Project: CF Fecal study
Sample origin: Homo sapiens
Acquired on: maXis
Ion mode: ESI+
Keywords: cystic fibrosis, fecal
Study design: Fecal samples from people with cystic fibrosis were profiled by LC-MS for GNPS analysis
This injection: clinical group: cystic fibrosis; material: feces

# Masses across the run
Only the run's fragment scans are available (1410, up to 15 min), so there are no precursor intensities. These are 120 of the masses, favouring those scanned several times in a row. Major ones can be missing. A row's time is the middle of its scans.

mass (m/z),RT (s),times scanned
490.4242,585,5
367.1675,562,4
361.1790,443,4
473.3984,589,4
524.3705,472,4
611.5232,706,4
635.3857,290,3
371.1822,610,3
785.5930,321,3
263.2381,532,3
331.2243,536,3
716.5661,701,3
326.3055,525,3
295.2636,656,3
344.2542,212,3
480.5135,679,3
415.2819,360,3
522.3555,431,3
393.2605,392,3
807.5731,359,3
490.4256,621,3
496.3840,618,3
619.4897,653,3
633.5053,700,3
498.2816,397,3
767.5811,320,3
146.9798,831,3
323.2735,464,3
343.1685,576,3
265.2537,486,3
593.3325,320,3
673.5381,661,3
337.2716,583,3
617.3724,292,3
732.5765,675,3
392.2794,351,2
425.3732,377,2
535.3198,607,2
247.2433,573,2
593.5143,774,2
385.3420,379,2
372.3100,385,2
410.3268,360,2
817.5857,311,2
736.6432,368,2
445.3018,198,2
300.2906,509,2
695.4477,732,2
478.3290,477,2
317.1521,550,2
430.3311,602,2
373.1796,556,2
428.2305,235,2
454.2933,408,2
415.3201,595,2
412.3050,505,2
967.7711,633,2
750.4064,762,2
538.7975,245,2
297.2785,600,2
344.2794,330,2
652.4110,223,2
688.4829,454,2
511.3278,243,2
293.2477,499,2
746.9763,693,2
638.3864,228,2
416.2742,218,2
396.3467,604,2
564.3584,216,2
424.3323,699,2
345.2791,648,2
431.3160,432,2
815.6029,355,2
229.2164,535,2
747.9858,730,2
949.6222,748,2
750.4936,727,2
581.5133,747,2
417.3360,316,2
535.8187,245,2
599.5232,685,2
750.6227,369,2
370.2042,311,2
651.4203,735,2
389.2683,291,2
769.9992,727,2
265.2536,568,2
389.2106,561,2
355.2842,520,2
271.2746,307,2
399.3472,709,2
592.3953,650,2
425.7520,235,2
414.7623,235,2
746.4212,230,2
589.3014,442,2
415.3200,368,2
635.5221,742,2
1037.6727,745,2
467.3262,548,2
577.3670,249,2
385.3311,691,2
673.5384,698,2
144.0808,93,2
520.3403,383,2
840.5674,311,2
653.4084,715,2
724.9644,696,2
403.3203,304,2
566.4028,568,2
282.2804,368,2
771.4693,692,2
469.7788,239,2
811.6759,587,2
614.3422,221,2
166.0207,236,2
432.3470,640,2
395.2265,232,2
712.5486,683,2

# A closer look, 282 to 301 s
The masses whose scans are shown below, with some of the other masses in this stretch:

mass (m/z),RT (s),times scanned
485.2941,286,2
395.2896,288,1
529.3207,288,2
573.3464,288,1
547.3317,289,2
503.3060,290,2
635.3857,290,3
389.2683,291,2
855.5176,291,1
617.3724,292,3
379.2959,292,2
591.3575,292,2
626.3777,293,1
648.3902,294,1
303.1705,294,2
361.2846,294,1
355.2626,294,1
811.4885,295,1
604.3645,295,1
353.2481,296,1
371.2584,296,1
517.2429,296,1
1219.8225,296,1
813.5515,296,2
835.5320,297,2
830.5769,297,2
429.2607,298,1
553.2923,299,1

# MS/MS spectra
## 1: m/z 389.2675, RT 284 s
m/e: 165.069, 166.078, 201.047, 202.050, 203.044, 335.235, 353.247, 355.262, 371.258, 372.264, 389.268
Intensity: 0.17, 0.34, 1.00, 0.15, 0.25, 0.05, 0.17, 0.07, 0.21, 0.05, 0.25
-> Composition C24H37O4+; not identified further. This scan alone may not settle the call. Much of the strong signal is not assigned to this ion.

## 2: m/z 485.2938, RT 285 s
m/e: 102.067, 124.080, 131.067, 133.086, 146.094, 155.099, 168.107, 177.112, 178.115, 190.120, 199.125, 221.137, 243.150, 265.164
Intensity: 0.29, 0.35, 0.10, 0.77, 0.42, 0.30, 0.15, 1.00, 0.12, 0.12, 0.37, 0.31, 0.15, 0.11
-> Tentative composition C22H45O11+. This ion alone may not settle the call.
Peaks: 133.086 = C6H13O3+; 177.112 = C8H17O4+; 221.137 = C10H21O5+; 265.164 = C12H25O6+

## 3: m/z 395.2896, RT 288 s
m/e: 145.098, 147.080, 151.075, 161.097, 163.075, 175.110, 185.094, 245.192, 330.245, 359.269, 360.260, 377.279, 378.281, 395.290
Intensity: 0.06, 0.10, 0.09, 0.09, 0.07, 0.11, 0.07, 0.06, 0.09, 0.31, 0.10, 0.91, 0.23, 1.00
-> Tentative composition C22H39N2O4+. This ion alone may not settle the call.
Peaks: 147.080 = C10H11O+; 151.075 = C9H11O2+; 161.097 = C11H13O+; 163.075 = C10H11O2+; 359.269 = C22H35N2O2+ loss of 2 H2O; 377.279 = C22H37N2O3+ loss of H2O; 395.290 = precursor

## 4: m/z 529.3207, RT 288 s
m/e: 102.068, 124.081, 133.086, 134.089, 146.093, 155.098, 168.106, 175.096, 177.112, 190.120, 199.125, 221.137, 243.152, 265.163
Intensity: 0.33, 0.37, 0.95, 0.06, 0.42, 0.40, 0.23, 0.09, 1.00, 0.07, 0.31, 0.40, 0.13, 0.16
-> Tentative composition C24H49O12+. This ion alone may not settle the call.
Peaks: 133.086 = C6H13O3+; 175.096 = C8H15O4+; 177.112 = C8H17O4+; 221.137 = C10H21O5+; 265.163 = C12H25O6+

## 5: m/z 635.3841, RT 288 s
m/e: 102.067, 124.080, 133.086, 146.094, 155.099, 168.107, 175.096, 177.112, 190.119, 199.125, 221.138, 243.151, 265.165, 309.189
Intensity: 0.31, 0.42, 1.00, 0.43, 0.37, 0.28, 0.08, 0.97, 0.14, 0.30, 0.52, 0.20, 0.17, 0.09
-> Likely HO-PEG14-OH, OCCOCCOCCOCCOCCOCCOCCOCCOCCOCCOCCOCCOCCOCCO (C28H58O15, [M+H]+).
Ranked candidates for C28H58O15 [M+H]+: HO-PEG14-OH, OCCOCCOCCOCCOCCOCCOCCOCCOCCOCCOCCOCCOCCOCCO (0.75); something else (0.25)
Peaks: 133.086 = C6H13O3+ (*CCOCCOCCO); 175.096 = C8H15O4+; 177.112 = C8H17O4+ (*CCOCCOCCOCCO); 221.138 = C10H21O5+ (*CCOCCOCCOCCOCCO); 265.165 = C12H25O6+ (*CCOCCOCCOCCOCCOCCO); 309.189 = C14H29O7+ (*CCOCCOCCOCCOCCOCCOCCO)

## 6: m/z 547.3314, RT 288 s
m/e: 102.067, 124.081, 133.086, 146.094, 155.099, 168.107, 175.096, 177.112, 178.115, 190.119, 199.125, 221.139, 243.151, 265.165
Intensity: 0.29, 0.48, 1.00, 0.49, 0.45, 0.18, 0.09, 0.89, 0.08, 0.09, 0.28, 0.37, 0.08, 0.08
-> Likely dodecaethylene glycol, OCCOCCOCCOCCOCCOCCOCCOCCOCCOCCOCCOCCO (C24H50O13, [M+H]+).
Ranked candidates for C24H50O13 [M+H]+: dodecaethylene glycol, OCCOCCOCCOCCOCCOCCOCCOCCOCCOCCOCCOCCO (0.81); OCCOCCOCCOCCOCCOCCCCOCCOCCOCCOCCOCCOO (0.05); something else (0.14)
Peaks: 133.086 = C6H13O3+ (*CCOCCOCCO); 175.096 = C8H15O4+; 177.112 = C8H17O4+ (*CCOCCOCCOCCO); 221.139 = C10H21O5+ (*CCOCCOCCOCCOCCO); 265.165 = C12H25O6+ (*CCOCCOCCOCCOCCOCCO)

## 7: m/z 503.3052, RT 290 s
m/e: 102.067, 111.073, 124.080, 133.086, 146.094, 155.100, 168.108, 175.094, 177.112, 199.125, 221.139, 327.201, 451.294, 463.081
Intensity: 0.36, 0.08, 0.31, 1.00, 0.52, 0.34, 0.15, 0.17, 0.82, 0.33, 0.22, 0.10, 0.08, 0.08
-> Composition C22H47O12+; not identified further. Possibly formed in the source.
Peaks: 133.086 = C6H13O3+; 177.112 = C8H17O4+; 221.139 = C10H21O5+; 327.201 = C14H31O8+

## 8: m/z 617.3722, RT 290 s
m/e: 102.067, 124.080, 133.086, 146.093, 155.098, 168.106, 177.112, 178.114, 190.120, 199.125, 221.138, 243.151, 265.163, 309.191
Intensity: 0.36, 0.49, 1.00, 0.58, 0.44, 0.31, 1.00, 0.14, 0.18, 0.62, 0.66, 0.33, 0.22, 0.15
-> Elutes with scan 5, and the two masses fit one molecule, C28H58O15, as [M+H]+ there and [M+H-H2O]+ here. The ion is then C28H57O14+.
Peaks: 133.086 = C6H13O3+; 177.112 = C8H17O4+; 221.138 = C10H21O5+; 265.163 = C12H25O6+; 309.191 = C14H29O7+

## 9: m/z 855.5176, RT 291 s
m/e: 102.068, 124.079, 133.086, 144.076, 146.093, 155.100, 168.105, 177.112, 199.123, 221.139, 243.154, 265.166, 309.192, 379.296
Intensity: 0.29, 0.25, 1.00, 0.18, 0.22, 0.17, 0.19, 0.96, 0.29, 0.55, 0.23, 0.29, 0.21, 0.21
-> C38H79O20+; most likely C38H78O20 as [M+H]+. No structure assigned.
Ranked candidates for C38H78O20 [M+H]+: OCCOCCOCCOCCOCCOCCOCCOCCOCCOCCOCCOCCOCCOCCOCCOCCOCCOCCOCCO (0.50); something else (0.50)
Peaks: 133.086 = C6H13O3+; 177.112 = C8H17O4+; 221.139 = C10H21O5+; 265.166 = C12H25O6+; 309.192 = C14H29O7+

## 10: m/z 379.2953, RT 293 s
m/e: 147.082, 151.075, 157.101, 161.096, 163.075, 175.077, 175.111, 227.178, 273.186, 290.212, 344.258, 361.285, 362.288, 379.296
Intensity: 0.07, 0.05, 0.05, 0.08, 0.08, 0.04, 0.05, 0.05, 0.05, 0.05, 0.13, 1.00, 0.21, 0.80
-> Tentative composition C22H39N2O3+.
Peaks: 151.075 = C9H11O2+; 157.101 = C12H13+; 161.096 = C11H13O+; 163.075 = C10H11O2+; 175.111 = C12H15O+; 290.212 = C18H28NO2+ loss of C4H11NO; 344.258 = C22H34NO2+ loss of H2O + NH3; 361.285 = C22H37N2O2+ loss of H2O; 379.296 = precursor

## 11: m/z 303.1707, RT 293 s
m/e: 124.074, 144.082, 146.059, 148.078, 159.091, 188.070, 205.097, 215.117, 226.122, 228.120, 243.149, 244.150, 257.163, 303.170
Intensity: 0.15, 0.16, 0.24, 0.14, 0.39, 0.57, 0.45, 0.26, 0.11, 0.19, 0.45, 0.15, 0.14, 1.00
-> C17H23N2O3+; most likely C17H22N2O3 as [M+H]+. No structure assigned.
Ranked candidates for C17H22N2O3 [M+H]+: 3-(1H-indol-3-yl)-2-(2-methylpentanoylamino)propanoic acid, CCCC(C)C(=O)NC(Cc1c[nH]c2ccccc12)C(=O)O (0.11); 2-(2-ethylbutanoylamino)-3-(1H-indol-3-yl)propanoic acid, CCC(CC)C(=O)NC(Cc1c[nH]c2ccccc12)C(=O)O (0.08); 3-(1H-indol-3-yl)-2-(3-methylpentanoylamino)propanoic acid, CCC(C)CC(=O)NC(Cc1c[nH]c2ccccc12)C(=O)O (0.07); 2-(hexanoylamino)-3-(1H-indol-3-yl)propanoic acid, CCCCCC(=O)NC(Cc1c[nH]c2ccccc12)C(=O)O (in silico) (0.06); 3-(1H-indol-3-yl)-2-(4-methylpentanoylamino)propanoic acid, CC(C)CCC(=O)NC(Cc1c[nH]c2ccccc12)C(=O)O (in silico) (0.03); something else (0.65)
Peaks: 146.059 = C9H8NO+; 159.091 = C10H11N2+; 188.070 = C11H10NO2+; 205.097 = C11H13N2O2+ loss of C6H10O; 215.117 = C13H15N2O+ loss of C4H8O2; 226.122 = C15H16NO+ loss of C2H7NO2; 243.149 = C15H19N2O+ loss of C2H4O2; 257.163 = C16H21N2O+ loss of CH2O2; 303.170 = precursor

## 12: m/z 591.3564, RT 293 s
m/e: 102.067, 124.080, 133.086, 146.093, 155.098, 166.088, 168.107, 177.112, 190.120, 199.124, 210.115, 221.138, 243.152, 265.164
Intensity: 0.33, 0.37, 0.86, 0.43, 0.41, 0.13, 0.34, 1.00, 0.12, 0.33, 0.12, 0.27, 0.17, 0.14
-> Tentatively HO-PEG13-OH, OCCOCCOCCOCCOCCOCCOCCOCCOCCOCCOCCOCCOCCO (C26H54O14, [M+H]+). Likely class: Organooxygen compounds.
Ranked candidates for C26H54O14 [M+H]+: HO-PEG13-OH, OCCOCCOCCOCCOCCOCCOCCOCCOCCOCCOCCOCCOCCO (0.59); something else (0.41)
Peaks: 133.086 = C6H13O3+; 177.112 = C8H17O4+; 221.138 = C10H21O5+; 265.164 = C12H25O6+

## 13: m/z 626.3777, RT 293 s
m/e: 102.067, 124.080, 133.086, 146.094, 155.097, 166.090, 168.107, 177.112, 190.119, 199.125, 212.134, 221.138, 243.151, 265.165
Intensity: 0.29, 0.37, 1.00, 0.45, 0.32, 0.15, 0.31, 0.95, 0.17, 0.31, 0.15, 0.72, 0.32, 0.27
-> Unassigned.

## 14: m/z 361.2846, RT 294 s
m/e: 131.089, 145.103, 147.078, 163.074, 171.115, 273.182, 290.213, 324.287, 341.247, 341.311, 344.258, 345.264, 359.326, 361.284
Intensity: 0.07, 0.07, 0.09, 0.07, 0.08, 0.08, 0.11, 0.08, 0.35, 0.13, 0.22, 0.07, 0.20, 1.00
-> Losses from the precursor: NH3 to 344.258.

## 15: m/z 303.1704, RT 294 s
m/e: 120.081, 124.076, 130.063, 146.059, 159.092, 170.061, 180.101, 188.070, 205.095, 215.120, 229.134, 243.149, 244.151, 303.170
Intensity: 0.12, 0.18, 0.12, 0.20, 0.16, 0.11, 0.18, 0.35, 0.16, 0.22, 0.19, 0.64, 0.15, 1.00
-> C17H23N2O3+; most likely C17H22N2O3 as [M+H]+. No structure assigned. Likely class: Carboxylic acids and derivatives.
Ranked candidates for C17H22N2O3 [M+H]+: 2-(2-ethylbutanoylamino)-3-(1H-indol-3-yl)propanoic acid, CCC(CC)C(=O)NC(Cc1c[nH]c2ccccc12)C(=O)O (0.12); 3-(1H-indol-3-yl)-2-(2-methylpentanoylamino)propanoic acid, CCCC(C)C(=O)NC(Cc1c[nH]c2ccccc12)C(=O)O (0.09); 3-(1H-indol-3-yl)-2-(4-methylpentanoylamino)propanoic acid, CC(C)CCC(=O)NC(Cc1c[nH]c2ccccc12)C(=O)O (in silico) (0.06); 3-(1H-indol-3-yl)-2-(3-methylpentanoylamino)propanoic acid, CCC(C)CC(=O)NC(Cc1c[nH]c2ccccc12)C(=O)O (0.06); something else (0.67)
Peaks: 120.081 = C8H10N+; 124.076 = C7H10NO+; 146.059 = C9H8NO+; 159.092 = C10H11N2+; 170.061 = C11H8NO+; 180.101 = C10H14NO2+; 188.070 = C11H10NO2+; 229.134 = C14H17N2O+ loss of C3H6O2; 243.149 = C15H19N2O+ loss of C2H4O2; 303.170 = precursor

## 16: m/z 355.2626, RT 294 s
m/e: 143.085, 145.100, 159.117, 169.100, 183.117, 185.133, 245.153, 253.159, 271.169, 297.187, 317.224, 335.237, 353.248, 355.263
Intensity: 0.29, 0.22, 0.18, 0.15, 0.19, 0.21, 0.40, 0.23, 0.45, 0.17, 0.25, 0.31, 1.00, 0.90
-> Composition C24H35O2+; not identified further.
Peaks: 143.085 = C11H11+; 145.100 = C11H13+; 159.117 = C12H15+; 183.117 = C14H15+; 185.133 = C14H17+; 245.153 = C16H21O2+; 253.159 = C18H21O+; 271.169 = C18H23O2+ loss of C6H12; 355.263 = precursor

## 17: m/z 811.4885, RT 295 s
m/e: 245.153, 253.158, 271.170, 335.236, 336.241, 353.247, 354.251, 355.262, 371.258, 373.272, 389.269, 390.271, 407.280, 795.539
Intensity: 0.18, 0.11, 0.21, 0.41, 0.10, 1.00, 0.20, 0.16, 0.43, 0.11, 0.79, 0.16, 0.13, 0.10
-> C36H75O19+; most likely C36H74O19 as [M+H]+. No structure assigned. This scan alone may not settle the call.
Ranked candidates for C36H74O19 [M+H]+: OCCOCCOCCOCCOCCOCCOCCOCCOCCOCCOCCOCCOCCOCCOCCOCCOCCOCCO (0.34); something else (0.66)
Peaks: 245.153 = C16H21O2+; 253.158 = C18H21O+; 271.170 = C18H23O2+; 335.236 = C24H31O+; 353.247 = C24H33O2+; 355.262 = C24H35O2+; 371.258 = C24H35O3+; 373.272 = C24H37O3+; 389.269 = C24H37O4+; 407.280 = C24H39O5+

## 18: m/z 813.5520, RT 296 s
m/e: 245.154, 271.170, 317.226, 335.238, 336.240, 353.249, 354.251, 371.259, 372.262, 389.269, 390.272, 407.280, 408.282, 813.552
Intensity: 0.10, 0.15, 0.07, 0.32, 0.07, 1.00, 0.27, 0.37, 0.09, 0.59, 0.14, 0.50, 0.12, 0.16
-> Composition C48H77O10+; not identified further.
Peaks: 245.154 = C16H21O2+; 271.170 = C18H23O2+; 317.226 = C24H29+; 335.238 = C24H31O+; 353.249 = C24H33O2+; 371.259 = C24H35O3+; 389.269 = C24H37O4+; 407.280 = C24H39O5+; 813.552 = precursor

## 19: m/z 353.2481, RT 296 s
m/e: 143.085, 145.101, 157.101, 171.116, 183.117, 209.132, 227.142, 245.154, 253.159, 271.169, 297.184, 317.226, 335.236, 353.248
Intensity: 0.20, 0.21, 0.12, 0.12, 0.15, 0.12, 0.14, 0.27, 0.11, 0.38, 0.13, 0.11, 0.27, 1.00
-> Composition C24H33O2+; not identified further. Likely class: Steroids and steroid derivatives. Possibly formed in the source.
Peaks: 143.085 = C11H11+; 145.101 = C11H13+; 157.101 = C12H13+; 171.116 = C13H15+; 183.117 = C14H15+; 209.132 = C16H17+; 227.142 = C16H19O+; 245.154 = C16H21O2+; 253.159 = C18H21O+; 271.169 = C18H23O2+ loss of C6H10; 297.184 = C20H25O2+ loss of C4H8; 317.226 = C24H29+ loss of 2 H2O; 335.236 = C24H31O+ loss of H2O; 353.248 = precursor

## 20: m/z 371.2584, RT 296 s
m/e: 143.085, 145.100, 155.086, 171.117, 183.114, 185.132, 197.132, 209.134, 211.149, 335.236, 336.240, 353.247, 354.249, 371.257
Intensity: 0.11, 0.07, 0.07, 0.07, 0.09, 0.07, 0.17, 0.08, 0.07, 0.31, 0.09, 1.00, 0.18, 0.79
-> Composition C24H35O3+; not identified further.
Peaks: 143.085 = C11H11+; 145.100 = C11H13+; 155.086 = C12H11+; 171.117 = C13H15+; 185.132 = C14H17+; 197.132 = C15H17+; 211.149 = C16H19+; 335.236 = C24H31O+ loss of 2 H2O; 353.247 = C24H33O2+ loss of H2O; 371.257 = precursor

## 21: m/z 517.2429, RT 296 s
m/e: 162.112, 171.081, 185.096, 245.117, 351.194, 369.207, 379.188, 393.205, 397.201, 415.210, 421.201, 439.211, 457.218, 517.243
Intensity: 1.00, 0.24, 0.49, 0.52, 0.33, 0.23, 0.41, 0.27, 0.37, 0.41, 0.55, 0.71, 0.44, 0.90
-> C28H37O9+; most likely C28H36O9 as [M+H]+. No structure assigned.
Peaks: 171.081 = C12H11O+; 185.096 = C13H13O+; 245.117 = C15H17O3+; 351.194 = C23H27O3+; 369.207 = C23H29O4+; 379.188 = C24H27O4+; 393.205 = C25H29O4+; 397.201 = C24H29O5+; 415.210 = C24H31O6+; 421.201 = C26H29O5+; 439.211 = C26H31O6+ loss of C2H6O3; 517.243 = precursor

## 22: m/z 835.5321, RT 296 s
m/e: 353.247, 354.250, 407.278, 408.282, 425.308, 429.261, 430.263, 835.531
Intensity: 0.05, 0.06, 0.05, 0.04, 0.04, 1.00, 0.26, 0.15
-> Composition C48H76NaO10+; not identified further. Likely class: Steroids and steroid derivatives.
Peaks: 353.247 = C24H33O2+; 425.308 = C21H45O8+; 835.531 = precursor

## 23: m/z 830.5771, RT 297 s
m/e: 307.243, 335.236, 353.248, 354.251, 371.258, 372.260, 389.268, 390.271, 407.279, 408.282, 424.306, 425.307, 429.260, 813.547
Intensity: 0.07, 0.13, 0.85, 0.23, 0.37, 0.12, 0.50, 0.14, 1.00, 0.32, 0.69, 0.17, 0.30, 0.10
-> Composition C48H80NO10+; not identified further. This ion alone may not settle the call.
Peaks: 307.243 = C23H31+; 335.236 = C24H31O+; 353.248 = C24H33O2+; 371.258 = C24H35O3+; 389.268 = C24H37O4+; 407.279 = C24H39O5+; 424.306 = C24H42NO5+; 813.547 = C48H77O10+ loss of NH3

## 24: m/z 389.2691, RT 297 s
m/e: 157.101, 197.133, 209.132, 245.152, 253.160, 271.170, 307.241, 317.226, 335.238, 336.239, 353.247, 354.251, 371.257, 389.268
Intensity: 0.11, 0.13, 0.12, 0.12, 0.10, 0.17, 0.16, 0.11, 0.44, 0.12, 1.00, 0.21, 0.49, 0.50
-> Composition C24H37O4+; not identified further.
Peaks: 157.101 = C12H13+; 197.133 = C15H17+; 209.132 = C16H17+; 271.170 = C18H23O2+; 307.241 = C23H31+; 317.226 = C24H29+; 335.238 = C24H31O+ loss of 3 H2O; 353.247 = C24H33O2+ loss of 2 H2O; 371.257 = C24H35O3+ loss of H2O; 389.268 = precursor

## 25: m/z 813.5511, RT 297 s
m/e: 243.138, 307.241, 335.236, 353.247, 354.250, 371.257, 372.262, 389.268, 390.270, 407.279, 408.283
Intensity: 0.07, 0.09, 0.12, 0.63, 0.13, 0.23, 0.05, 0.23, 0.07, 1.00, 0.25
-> Composition C48H77O10+; not identified further.
Peaks: 243.138 = C16H19O2+; 307.241 = C23H31+; 335.236 = C24H31O+; 353.247 = C24H33O2+; 371.257 = C24H35O3+; 389.268 = C24H37O4+; 407.279 = C24H39O5+

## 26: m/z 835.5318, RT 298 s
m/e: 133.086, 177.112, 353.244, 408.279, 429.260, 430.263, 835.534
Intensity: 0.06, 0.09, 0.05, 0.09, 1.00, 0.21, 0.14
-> Composition C48H76NaO10+; not identified further. Likely class: Steroids and steroid derivatives.
Peaks: 353.244 = C22H34NaO2+; 429.260 = C24H38NaO5+; 835.534 = precursor

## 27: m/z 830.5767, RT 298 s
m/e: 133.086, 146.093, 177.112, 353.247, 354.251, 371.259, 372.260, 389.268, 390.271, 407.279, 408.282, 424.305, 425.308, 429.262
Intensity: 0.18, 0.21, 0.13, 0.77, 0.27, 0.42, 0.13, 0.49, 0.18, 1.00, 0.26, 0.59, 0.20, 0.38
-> Composition C48H80NO10+; not identified further. This ion alone may not settle the call.
Peaks: 353.247 = C24H33O2+; 371.259 = C24H35O3+; 389.268 = C24H37O4+; 407.279 = C24H39O5+; 424.305 = C24H42NO5+; 429.262 = C26H37O5+

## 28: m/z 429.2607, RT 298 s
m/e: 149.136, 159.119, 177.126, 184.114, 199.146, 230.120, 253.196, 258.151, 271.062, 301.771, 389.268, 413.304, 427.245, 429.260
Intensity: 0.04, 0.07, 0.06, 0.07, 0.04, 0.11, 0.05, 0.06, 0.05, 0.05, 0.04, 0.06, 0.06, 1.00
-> Tentative composition C24H38NaO5+. This scan alone may not settle the call.

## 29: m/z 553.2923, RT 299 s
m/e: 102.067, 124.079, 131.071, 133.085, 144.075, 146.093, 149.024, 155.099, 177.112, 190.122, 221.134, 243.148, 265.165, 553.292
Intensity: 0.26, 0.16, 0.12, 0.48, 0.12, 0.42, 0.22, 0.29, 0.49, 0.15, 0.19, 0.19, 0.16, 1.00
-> Unassigned.

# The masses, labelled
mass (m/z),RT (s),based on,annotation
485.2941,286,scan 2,tentatively C22H45O11+
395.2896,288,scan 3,tentatively C22H39N2O4+
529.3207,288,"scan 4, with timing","probably [M+H-H2O]+ of the molecule that gives 547.3317 (likely dodecaethylene glycol), usually a lab contaminant"
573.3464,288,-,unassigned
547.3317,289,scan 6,"likely dodecaethylene glycol, C24H50O13 [M+H]+, usually a lab contaminant"
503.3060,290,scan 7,C22H47O12+
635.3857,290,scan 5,"likely HO-PEG14-OH, C28H58O15 [M+H]+, usually a lab contaminant"
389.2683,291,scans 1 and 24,probably C24H37O4+ (the spectrum may be mixed)
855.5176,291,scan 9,probably C38H78O20 [M+H]+
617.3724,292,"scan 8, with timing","probably [M+H-H2O]+ of the molecule that gives 635.3857 (likely HO-PEG14-OH), usually a lab contaminant"
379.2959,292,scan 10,tentatively C22H39N2O3+
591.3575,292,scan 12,"tentatively HO-PEG13-OH, C26H54O14 [M+H]+, usually a lab contaminant"
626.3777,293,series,"likely a PEG-type polymer or detergent, one of a series 44.026 Da apart in neutral mass"
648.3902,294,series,"likely a PEG-type polymer or detergent, one of a series 44.026 Da apart in neutral mass"
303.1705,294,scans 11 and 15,probably C17H22N2O3 [M+H]+
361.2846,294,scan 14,unassigned
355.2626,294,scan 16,C24H35O2+
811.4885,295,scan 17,probably C36H74O19 [M+H]+
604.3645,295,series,"likely a PEG-type polymer or detergent, one of a series 44.026 Da apart in neutral mass"
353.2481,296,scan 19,C24H33O2+
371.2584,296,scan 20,C24H35O3+
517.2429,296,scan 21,probably C28H36O9 [M+H]+
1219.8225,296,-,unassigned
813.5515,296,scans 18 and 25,C48H77O10+
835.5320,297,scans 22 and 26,C48H76NaO10+
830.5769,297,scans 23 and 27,probably C48H80NO10+
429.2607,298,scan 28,tentatively C24H38NaO5+
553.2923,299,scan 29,unassigned

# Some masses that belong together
- At 289 s, 2 masses probably come from one molecule, likely dodecaethylene glycol (C24H50O13), usually a lab contaminant: 547.3317 [M+H]+ and 529.3207 [M+H-H2O]+.
- At 290 s, 2 masses probably come from one molecule, likely HO-PEG14-OH (C28H58O15), usually a lab contaminant: 635.3857 [M+H]+ and 617.3724 [M+H-H2O]+.